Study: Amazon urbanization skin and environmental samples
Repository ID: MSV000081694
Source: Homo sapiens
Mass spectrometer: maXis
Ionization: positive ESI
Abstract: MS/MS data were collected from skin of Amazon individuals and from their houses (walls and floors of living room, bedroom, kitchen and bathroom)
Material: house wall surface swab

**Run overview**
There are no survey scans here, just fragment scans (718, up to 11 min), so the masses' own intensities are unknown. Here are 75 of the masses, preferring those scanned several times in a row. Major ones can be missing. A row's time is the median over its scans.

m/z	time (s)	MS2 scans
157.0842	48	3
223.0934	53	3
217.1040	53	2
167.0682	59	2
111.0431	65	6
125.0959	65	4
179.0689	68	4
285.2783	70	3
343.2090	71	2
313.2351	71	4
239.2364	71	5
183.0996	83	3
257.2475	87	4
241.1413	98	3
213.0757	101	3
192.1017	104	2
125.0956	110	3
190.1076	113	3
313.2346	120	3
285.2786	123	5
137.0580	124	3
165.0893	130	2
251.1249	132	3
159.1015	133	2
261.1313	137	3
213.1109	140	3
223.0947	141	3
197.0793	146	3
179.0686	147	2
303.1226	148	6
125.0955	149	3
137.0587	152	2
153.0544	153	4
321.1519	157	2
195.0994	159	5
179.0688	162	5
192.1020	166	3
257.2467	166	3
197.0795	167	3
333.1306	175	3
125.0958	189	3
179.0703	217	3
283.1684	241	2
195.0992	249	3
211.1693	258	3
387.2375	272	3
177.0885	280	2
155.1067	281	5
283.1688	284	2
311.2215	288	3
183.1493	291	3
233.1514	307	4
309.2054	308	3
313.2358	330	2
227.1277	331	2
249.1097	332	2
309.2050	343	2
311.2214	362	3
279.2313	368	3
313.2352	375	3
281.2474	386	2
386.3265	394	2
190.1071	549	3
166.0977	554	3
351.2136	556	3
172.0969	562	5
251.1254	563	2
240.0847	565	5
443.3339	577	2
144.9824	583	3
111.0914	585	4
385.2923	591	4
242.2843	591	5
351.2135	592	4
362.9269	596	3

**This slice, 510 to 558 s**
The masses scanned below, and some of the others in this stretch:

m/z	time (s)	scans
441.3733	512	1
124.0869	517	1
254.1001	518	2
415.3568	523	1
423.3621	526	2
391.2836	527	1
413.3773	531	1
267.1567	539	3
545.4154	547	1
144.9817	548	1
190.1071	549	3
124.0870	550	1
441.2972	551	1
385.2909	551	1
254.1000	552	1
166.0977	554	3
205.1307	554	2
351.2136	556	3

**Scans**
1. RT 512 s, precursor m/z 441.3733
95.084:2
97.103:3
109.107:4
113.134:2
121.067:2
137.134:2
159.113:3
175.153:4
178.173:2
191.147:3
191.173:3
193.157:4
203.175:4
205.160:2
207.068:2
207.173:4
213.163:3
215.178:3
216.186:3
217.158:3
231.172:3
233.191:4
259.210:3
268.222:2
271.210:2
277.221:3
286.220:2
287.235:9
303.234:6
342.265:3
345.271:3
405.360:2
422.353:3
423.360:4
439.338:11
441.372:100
Ion formula C30H49O2+; adduct and structure open.

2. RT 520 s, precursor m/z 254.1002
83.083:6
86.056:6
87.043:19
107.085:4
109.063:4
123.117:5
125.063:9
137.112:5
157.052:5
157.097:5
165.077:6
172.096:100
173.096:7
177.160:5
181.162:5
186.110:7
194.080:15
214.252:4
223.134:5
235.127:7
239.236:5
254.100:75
Tentatively 2-[acetyl(2-acetyloxyethyl)amino]ethyl acetate, CC(=O)OCCN(CCOC(C)=O)C(C)=O (C10H17NO5, [M+Na]+). (p = 0.52).
Possible structures for C10H17NO5 [M+Na]+ (probability): 2-[acetyl(2-acetyloxyethyl)amino]ethyl acetate, CC(=O)OCCN(CCOC(C)=O)C(C)=O: 0.52; something else: 0.48
Peak formulas, by exact mass: 87.043: C4H7O2+; 107.085: C8H11+; 109.063: C5H10NaO+; 123.117: C9H15+; 172.096: C8H14NO3+ (C2H3NaO2 lost); 194.080: C8H13NNaO3+ (C2H4O2 lost); 254.100: C10H17NNaO5+ precursor

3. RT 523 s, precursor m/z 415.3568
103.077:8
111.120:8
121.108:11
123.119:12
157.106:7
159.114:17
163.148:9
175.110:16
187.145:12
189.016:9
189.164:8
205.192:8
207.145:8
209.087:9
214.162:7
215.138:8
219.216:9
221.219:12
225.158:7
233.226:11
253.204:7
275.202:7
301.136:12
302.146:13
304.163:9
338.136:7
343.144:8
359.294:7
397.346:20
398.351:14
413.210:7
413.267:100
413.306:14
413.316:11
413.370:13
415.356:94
Ion formula probably C28H47O2+.

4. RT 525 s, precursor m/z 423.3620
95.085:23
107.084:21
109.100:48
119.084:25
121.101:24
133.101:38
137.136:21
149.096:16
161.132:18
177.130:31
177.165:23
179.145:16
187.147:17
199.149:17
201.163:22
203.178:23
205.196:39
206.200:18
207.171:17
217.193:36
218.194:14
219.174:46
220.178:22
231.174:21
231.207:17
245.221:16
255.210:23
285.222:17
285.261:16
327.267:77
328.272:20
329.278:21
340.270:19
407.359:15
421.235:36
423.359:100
Ion formula probably C30H47O+. (p = 0.88).
Peak formulas, by exact mass: 95.085: C7H11+; 109.100: C8H13+; 121.101: C9H13+; 133.101: C10H13+; 149.096: C10H13O+; 161.132: C12H17+; 177.165: C13H21+; 187.147: C14H19+; 199.149: C15H19+; 201.163: C15H21+; 203.178: C15H23+; 205.196: C15H25+; 219.174: C15H23O+; 231.174: C16H23O+; 255.210: C19H27+; 285.222: C20H29O+; 327.267: C23H35O+ (C7H12 lost); 423.359: C30H47O+ precursor

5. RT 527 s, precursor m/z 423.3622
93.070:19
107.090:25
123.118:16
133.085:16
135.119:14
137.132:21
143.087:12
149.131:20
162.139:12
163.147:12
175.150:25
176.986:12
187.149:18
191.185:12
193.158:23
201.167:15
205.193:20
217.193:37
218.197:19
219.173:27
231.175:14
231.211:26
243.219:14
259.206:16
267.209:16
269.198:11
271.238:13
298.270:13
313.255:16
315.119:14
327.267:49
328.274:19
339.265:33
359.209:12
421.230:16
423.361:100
Ion formula probably C30H47O+.

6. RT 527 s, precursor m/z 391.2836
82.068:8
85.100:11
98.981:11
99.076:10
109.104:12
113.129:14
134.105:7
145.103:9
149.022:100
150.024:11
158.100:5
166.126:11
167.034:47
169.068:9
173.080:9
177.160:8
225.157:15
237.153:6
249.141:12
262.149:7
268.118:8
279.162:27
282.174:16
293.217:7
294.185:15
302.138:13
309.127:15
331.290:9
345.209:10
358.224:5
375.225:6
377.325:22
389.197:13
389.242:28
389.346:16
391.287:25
Ion C24H39O4+, likely [M+H]+ of C24H38O4; structure open. Some main peaks are unassigned, so the spectrum may be mixed.

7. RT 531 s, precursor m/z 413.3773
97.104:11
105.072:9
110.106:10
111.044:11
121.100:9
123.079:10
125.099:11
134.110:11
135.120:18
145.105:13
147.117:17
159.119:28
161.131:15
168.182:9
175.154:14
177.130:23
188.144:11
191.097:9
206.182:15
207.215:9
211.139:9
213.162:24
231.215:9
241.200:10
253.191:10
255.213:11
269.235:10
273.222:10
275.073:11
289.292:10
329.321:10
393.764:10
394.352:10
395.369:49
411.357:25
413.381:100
Ion formula C29H49O+; adduct and structure open.

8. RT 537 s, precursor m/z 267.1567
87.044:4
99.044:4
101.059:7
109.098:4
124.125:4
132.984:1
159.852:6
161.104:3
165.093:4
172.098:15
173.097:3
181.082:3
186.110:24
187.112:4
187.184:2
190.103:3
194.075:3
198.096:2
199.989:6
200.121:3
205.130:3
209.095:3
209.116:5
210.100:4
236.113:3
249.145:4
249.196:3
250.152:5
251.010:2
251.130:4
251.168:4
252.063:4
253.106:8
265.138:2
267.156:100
Mass differences fit H2O to 249.145, CH5N to 236.113. Fragments with one fitting formula: 87.044 C4H7O2+.

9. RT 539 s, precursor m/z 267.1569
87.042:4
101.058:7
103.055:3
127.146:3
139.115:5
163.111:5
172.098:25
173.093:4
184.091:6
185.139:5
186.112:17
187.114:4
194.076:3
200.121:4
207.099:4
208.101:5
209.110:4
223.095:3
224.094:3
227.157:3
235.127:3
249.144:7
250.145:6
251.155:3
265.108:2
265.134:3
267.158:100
Unknown.

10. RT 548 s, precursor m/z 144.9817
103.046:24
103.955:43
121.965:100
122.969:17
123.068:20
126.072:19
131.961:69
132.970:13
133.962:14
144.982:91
Likely inorganic or metal-containing ion. (p = 0.80)

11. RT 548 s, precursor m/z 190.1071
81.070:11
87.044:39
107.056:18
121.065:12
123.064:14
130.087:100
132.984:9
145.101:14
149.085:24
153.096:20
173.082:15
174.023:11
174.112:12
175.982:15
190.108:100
Ion formula C8H16NO4+; adduct and structure open. (p = 0.94).
Peak formulas, by exact mass: 81.070: C6H9+; 87.044: C4H7O2+; 130.087: C6H12NO2+ (C2H4O2 lost); 173.082: C8H13O4+ (NH3 lost); 190.108: C8H16NO4+ precursor

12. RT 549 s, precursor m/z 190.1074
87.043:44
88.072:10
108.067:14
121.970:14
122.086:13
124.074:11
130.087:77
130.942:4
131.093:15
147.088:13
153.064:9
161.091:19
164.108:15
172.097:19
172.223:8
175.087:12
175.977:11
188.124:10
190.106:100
Ion formula C8H16NO4+; adduct and structure open. (p = 0.90).
Peak formulas, by exact mass: 87.043: C4H7O2+; 108.067: C3H10NO3+ (C5H6O lost); 130.087: C6H12NO2+ (C2H4O2 lost); 172.097: C8H14NO3+ (H2O lost); 190.106: C8H16NO4+ precursor

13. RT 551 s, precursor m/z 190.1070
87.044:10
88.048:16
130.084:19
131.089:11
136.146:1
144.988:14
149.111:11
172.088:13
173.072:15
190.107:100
Ion formula C8H16NO4+; adduct and structure open. A better scan would help confirm this.

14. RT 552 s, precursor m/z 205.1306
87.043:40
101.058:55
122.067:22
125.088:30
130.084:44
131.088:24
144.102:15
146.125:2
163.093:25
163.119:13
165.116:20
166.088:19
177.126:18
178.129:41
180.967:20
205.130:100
Mass differences fit C2H2O to 163.119.

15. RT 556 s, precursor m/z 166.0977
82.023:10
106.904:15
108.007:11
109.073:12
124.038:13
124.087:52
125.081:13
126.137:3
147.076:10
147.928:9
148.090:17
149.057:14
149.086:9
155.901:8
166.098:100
Ion formula probably C8H12N3O+. A better scan would help confirm this.

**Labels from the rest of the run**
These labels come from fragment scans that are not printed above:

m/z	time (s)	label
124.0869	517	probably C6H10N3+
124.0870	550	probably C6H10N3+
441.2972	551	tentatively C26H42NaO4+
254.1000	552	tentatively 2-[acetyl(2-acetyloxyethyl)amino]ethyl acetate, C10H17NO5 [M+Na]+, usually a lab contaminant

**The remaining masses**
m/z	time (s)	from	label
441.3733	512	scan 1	probably C30H49O2+
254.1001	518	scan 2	tentatively 2-[acetyl(2-acetyloxyethyl)amino]ethyl acetate, C10H17NO5 [M+Na]+, usually a lab contaminant
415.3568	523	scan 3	tentatively C28H47O2+
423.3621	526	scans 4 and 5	tentatively C30H47O+
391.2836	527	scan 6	probably C24H38O4 [M+H]+ (the spectrum may be mixed)
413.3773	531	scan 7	probably C29H49O+
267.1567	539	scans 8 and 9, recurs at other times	unknown (perhaps background, or a peak's tail)
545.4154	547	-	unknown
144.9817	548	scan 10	probably an inorganic or metal-containing ion
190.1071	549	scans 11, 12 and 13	C8H16NO4+
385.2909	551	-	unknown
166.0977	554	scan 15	tentatively C8H12N3O+
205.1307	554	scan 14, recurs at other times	unknown (perhaps background, or a peak's tail)
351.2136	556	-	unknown